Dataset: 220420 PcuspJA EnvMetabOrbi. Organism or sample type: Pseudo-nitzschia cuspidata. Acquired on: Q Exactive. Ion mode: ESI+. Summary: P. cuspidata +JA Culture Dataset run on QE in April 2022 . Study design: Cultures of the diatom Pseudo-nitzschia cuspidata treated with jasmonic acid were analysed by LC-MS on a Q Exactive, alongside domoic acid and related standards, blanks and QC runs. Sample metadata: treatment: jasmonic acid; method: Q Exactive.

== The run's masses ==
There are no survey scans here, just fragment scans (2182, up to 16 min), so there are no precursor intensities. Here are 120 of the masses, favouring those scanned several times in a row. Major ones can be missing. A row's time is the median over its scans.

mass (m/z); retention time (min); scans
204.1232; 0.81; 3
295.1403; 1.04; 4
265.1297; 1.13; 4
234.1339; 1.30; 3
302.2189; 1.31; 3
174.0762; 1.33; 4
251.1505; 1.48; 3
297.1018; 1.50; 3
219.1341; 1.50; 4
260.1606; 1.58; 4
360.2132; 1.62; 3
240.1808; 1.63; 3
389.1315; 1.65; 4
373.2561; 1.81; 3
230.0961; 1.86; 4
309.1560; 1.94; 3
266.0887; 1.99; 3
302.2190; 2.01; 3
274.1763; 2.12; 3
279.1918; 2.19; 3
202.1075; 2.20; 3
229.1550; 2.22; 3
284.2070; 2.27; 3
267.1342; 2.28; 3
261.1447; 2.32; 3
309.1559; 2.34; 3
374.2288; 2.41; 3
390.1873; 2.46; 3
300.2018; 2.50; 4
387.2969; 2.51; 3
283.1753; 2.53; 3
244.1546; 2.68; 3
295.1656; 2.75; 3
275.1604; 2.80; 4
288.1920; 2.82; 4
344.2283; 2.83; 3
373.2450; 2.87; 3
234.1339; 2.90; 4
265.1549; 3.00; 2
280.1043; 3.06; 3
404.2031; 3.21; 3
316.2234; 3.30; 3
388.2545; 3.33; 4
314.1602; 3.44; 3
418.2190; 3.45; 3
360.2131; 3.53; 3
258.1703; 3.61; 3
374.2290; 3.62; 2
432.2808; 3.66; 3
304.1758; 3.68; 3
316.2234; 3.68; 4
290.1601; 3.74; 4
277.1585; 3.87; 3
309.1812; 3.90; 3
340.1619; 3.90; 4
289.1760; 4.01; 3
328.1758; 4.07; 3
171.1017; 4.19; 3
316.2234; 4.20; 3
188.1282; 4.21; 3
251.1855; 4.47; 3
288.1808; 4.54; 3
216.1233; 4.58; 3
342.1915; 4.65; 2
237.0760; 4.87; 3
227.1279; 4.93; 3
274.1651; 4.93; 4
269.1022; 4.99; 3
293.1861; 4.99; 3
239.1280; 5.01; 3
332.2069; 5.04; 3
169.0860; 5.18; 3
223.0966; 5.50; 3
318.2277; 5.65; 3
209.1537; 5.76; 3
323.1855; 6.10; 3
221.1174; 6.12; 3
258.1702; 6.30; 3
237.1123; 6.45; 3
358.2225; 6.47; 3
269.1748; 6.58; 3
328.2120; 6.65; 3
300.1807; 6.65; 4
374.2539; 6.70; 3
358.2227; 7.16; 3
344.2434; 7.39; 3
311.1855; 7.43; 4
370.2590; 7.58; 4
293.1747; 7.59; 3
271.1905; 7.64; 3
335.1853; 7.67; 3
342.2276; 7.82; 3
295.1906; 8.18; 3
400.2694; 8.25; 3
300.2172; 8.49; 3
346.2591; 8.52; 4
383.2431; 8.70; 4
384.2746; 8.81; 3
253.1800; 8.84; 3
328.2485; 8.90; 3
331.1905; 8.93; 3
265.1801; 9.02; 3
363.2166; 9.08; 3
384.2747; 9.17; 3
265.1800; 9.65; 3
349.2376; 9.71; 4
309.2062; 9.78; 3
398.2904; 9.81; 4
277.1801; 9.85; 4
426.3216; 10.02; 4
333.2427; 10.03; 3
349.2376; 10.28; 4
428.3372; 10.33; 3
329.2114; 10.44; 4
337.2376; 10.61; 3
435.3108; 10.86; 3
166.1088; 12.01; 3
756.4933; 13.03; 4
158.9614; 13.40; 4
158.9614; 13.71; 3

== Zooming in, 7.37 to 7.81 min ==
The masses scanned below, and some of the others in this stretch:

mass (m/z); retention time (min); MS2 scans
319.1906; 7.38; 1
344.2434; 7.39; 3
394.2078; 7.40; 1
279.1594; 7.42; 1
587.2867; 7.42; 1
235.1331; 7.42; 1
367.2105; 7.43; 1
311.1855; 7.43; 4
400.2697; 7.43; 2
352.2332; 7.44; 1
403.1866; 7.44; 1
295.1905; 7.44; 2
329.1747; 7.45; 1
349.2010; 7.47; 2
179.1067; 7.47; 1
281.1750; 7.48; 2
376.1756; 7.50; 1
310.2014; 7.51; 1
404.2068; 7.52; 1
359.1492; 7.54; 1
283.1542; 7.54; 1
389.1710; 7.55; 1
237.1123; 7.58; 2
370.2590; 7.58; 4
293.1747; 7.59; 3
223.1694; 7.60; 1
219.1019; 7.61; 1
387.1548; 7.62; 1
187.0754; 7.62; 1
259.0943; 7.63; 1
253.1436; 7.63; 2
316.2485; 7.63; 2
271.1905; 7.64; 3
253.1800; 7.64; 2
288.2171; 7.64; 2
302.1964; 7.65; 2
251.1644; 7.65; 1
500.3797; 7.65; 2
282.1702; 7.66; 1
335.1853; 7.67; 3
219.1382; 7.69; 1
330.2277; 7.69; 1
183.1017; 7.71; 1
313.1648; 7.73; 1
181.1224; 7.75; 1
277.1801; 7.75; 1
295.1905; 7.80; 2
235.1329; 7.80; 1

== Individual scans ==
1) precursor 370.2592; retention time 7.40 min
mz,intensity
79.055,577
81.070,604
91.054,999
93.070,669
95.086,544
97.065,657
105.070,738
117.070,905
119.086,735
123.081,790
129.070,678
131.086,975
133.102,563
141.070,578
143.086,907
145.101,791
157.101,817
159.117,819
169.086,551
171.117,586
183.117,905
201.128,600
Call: Composition C20H36NO5+; not identified further. (p = 1.00)

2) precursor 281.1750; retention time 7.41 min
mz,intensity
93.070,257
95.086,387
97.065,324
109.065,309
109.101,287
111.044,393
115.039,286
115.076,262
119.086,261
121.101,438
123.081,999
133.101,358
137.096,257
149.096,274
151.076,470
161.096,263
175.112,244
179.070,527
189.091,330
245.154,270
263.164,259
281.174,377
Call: Composition C16H25O4+; not identified further. (p = 1.00)

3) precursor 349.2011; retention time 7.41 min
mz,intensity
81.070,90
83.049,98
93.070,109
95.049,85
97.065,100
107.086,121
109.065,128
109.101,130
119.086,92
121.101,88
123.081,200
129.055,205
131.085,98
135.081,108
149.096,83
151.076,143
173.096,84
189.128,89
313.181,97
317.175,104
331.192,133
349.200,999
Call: Composition C20H29O5+; not identified further. (p = 1.00)

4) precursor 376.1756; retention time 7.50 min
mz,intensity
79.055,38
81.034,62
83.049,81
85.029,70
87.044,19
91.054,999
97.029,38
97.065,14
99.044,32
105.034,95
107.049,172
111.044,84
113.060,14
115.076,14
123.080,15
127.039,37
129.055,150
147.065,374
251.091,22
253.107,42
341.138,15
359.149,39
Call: Composition C20H26NO6+; not identified further. (p = 1.00)

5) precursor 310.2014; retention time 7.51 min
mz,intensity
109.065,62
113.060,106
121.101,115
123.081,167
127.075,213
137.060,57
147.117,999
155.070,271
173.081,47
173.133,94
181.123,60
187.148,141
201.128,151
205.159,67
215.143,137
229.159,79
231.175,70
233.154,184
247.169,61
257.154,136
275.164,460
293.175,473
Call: Ion C17H28NO4+, likely [M+NH4]+ of C17H24O4; structure open. (p = 0.99).
Structure candidates for C17H24O4 [M+NH4]+, most likely first: 8% CC(=O)CC1C(=O)OC2C3=C(C)CCCC3(C)CCC12O; 7% CC=C(C)C1CC=C(C)C(O)CC(=O)C=CC(C)C(=O)O1; 6% CC1CC2OC(=O)C3(C)CCCC(C)(C23)C12CCC(=O)O2; 6% C=CCC1C(=O)OC2OC3(C)CCC4C(C)CCC1C24O3; 5% CC1=CC(C)C(C)OC12C(C)C1OC(=O)C2(C)C(=O)C1C; 68% none of these

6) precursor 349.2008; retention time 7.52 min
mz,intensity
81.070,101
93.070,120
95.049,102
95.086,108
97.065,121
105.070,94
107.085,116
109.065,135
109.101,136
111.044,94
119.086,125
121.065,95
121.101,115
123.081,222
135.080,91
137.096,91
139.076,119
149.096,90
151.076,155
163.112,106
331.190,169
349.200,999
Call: Ion C20H29O5+, likely [M+H]+ of C20H28O5; structure open. (p = 0.83)

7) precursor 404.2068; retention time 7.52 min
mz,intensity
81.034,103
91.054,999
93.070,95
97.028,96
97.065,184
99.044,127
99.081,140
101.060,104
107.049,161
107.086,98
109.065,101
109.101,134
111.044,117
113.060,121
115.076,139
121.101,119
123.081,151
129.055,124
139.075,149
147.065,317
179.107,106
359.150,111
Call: Ion C22H30NO6+, likely [M+NH4]+ of C22H26O6; structure open. (p = 0.93)

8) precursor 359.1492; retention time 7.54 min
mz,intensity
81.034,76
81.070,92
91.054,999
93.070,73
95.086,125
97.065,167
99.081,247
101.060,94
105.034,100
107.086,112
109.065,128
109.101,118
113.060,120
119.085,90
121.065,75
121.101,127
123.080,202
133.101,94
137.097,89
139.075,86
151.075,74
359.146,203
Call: Composition C20H23O6+; not identified further. (p = 0.99).
Structure candidates for C20H22O6 [M+H]+, most likely first: 19% OCC(O)C1OC(c2ccccc2)OC2COC(c3ccccc3)OC21; 12% OC1C(OCc2ccccc2)OC2COC(c3ccccc3)OC2C1O; 7% OC1COC(c2ccccc2)OCC2OC(c3ccccc3)OC2C1O; 6% OCC1OC(c2ccccc2)OC2C(CO)OC(c3ccccc3)OC12; 56% none of these

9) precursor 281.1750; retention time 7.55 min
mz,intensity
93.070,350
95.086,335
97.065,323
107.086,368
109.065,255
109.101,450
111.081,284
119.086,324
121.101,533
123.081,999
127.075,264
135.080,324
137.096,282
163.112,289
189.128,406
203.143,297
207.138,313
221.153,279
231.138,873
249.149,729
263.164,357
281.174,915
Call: Composition C16H25O4+; not identified further. (p = 1.00)

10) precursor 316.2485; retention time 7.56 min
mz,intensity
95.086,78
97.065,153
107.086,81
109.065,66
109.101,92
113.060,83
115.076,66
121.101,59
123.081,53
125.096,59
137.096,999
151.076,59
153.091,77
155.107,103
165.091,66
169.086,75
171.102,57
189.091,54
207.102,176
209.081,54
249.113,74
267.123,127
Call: Ion C17H34NO4+, likely [M+NH4]+ of C17H30O4; structure open. (p = 0.84)

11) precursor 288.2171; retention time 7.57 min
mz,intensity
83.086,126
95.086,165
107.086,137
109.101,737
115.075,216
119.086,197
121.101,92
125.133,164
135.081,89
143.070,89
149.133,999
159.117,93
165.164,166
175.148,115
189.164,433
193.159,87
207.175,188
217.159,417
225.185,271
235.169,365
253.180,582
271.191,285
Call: Ion C15H30NO4+, likely [M+NH4]+ of C15H26O4; structure open. (p = 0.98)

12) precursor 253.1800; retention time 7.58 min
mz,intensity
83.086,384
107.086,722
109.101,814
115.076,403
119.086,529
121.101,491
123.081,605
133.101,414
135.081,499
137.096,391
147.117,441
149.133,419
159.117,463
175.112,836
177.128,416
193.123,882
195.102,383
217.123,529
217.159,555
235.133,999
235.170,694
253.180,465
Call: Appears at about the same time as scan 11, and the two masses fit one molecule, C15H26O4, as [M+NH4]+ there and [M+H-H2O]+ here. That would make the ion C15H25O3+.

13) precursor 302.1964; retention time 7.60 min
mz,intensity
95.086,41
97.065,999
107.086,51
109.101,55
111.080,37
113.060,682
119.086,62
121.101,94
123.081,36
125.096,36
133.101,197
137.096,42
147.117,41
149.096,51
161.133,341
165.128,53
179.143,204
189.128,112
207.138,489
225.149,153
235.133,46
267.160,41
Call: Composition C15H28NO5+; not identified further. (p = 1.00)

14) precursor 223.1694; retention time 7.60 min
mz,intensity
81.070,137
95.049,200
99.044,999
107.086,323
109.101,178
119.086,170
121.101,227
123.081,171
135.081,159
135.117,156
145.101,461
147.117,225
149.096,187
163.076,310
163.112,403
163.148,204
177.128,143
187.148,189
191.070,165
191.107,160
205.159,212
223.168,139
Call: Ion C14H23O2+, likely [M+H]+ of C14H22O2; structure open. (p = 0.79)

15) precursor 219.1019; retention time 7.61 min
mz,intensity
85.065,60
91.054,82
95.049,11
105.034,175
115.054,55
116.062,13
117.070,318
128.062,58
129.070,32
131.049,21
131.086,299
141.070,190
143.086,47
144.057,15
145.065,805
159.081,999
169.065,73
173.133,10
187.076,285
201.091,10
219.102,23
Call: Composition C13H15O3+; not identified further. (p = 1.00)

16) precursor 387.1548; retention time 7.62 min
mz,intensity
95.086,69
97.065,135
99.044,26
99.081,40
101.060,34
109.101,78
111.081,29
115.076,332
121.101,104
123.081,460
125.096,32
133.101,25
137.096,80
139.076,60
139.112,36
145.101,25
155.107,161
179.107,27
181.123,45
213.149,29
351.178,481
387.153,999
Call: Mass differences fit HCl to 351.178. By mass alone: 155.107 C9H15O2+, 115.076 C6H11O2+, 109.101 C8H13+, 97.065 C6H9O+, 95.086 C7H11+. No formula scored well. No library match.

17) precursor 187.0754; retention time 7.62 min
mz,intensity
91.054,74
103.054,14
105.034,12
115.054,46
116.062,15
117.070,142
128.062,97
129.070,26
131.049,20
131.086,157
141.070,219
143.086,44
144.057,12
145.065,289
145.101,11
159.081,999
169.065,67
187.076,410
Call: Composition C12H11O2+; not identified further. (p = 1.00)

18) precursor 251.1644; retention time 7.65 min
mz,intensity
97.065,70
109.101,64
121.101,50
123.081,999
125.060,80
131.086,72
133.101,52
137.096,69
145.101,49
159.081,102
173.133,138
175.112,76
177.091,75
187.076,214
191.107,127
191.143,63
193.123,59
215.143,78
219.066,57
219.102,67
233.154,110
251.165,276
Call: Mass differences fit H2O to 233.154. Ion C15H23O3+, likely [M+H]+ of C15H22O3; structure open. (p = 0.86)

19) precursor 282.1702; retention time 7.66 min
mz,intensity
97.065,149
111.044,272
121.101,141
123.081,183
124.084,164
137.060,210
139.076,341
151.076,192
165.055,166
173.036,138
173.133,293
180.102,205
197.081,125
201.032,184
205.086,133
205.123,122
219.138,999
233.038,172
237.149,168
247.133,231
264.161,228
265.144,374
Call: Composition C15H24NO4+; not identified further. (p = 1.00)

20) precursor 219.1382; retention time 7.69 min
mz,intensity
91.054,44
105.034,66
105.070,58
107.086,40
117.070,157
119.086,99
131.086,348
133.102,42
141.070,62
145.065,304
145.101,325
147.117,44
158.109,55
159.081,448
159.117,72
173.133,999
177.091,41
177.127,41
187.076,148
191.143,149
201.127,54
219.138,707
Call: Composition C14H19O2+; not identified further. (p = 1.00)

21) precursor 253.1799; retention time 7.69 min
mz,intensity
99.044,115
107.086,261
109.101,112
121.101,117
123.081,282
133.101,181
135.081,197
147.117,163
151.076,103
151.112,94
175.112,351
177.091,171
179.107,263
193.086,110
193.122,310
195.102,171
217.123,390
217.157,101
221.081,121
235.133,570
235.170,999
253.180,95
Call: Elutes with scan 11, and the two masses fit one molecule, C15H26O4, as [M+NH4]+ there and [M+H-H2O]+ here. So this ion is probably C15H25O3+.

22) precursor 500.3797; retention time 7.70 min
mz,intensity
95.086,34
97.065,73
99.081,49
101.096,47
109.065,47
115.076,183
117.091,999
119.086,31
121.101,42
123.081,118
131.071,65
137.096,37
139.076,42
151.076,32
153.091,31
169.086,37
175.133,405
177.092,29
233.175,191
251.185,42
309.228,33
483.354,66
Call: [M+NH4]+ of C24H50O9, probably PPG (8), CC(O)COC(C)COC(C)COC(C)COC(C)COC(C)COC(C)COC(C)CO. (p = 0.73). Class: Organooxygen compounds.
Structure candidates for C24H50O9 [M+NH4]+, most likely first: 73% PPG (8), CC(O)COC(C)COC(C)COC(C)COC(C)COC(C)COC(C)COC(C)CO; 5% OCCCOCCCOCCCOCCCOCCCOCCCOCCCOCCCO; 4% CC(O)COC(C)COC(C)COC(C)COCC(C)OCC(C)OCC(C)OCC(C)O; 18% none of these

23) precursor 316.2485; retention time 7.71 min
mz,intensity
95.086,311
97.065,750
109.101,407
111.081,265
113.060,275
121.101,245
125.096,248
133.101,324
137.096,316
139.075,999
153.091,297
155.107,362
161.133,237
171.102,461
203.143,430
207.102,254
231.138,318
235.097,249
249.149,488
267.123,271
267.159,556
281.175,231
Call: Ion C17H34NO4+, likely [M+NH4]+ of C17H30O4; structure open. (p = 0.82)

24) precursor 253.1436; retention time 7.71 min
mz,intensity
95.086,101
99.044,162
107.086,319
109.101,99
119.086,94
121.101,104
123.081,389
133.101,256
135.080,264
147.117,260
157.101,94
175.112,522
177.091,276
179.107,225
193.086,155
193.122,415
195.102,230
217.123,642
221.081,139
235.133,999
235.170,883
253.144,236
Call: Mass differences fit H2O to 235.133, 2 H2O to 217.123, C2H4O2 to 193.122, C6H10O4 to 107.086. Ion C14H21O4+, likely [M+H]+ of C14H20O4; structure open. (p = 0.82)

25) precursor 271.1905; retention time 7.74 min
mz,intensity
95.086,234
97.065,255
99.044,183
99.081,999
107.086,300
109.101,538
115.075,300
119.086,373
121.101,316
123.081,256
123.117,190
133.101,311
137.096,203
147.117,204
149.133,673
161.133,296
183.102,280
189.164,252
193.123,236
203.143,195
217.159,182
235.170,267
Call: Appears at about the same time as scan 11, and together they fit one molecule, C15H26O4, as [M+NH4]+ there and [M+H]+ here. The ion is then C15H27O4+.

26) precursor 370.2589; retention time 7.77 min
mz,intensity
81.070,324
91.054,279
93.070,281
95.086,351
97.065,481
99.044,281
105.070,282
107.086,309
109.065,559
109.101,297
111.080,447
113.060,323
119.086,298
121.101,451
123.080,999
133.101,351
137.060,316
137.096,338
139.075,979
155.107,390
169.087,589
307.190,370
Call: Ion C20H36NO5+, likely [M+NH4]+ of C20H32O5; structure open. (p = 0.89).
Structure candidates for C20H32O5 [M+NH4]+, most likely first: 8% CCCCCC=CC=CC1CC(C(O)CC=CCCCC(=O)O)OO1; 92% none of these

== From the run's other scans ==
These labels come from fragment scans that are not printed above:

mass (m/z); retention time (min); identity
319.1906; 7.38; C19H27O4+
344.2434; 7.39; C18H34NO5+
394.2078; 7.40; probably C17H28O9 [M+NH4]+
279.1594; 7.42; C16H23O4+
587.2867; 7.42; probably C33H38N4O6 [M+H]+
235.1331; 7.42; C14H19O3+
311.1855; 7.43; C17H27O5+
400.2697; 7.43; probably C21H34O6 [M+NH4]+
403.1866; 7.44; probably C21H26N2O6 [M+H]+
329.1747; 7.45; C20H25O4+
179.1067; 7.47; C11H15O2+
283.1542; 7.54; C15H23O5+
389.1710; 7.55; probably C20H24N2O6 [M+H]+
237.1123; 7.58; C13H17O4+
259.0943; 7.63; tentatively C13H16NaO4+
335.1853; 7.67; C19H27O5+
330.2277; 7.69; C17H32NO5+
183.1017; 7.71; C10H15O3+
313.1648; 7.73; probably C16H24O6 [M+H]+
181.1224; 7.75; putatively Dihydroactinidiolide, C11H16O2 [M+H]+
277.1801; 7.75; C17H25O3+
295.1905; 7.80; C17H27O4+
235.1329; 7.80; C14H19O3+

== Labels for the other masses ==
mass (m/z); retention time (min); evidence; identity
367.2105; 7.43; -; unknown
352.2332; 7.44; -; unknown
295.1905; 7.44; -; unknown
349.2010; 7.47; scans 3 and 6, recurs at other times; probably C20H28O5 [M+H]+ (perhaps background, or a peak's tail)
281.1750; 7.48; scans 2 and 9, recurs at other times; C16H25O4+ (perhaps background, or a peak's tail)
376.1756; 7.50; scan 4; C20H26NO6+
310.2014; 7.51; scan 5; probably C17H24O4 [M+NH4]+
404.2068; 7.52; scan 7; probably C22H26O6 [M+NH4]+
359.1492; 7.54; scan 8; C20H23O6+
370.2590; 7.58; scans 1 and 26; probably C20H32O5 [M+NH4]+
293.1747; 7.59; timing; probably [M+H]+ of the molecule that gives 310.2014 (C17H24O4)
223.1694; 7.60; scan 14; probably C14H22O2 [M+H]+
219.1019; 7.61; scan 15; C13H15O3+
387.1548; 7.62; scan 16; unknown
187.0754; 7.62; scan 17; C12H11O2+
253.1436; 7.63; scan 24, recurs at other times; probably C14H20O4 [M+H]+ (perhaps background, or a peak's tail)
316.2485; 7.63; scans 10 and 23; probably C17H30O4 [M+NH4]+
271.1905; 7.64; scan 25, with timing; probably [M+H]+ of the molecule that gives 288.2171 (C15H26O4)
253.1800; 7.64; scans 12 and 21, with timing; probably [M+H-H2O]+ of the molecule that gives 288.2171 (C15H26O4)
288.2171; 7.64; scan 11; probably C15H26O4 [M+NH4]+
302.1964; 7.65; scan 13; C15H28NO5+
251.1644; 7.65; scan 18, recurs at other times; probably C15H22O3 [M+H]+ (perhaps background, or a peak's tail)
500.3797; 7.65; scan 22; likely PPG (8), C24H50O9 [M+NH4]+, usually a lab contaminant
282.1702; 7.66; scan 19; C15H24NO4+
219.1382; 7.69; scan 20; C14H19O2+

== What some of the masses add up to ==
- At 7.51 min, 2 masses probably come from one molecule, C17H24O4: 310.2014 [M+NH4]+ and 293.1747 [M+H]+.
- At 7.64 min, 3 masses probably come from one molecule, C15H26O4: 288.2171 [M+NH4]+, 271.1905 [M+H]+ and 253.1800 [M+H-H2O]+.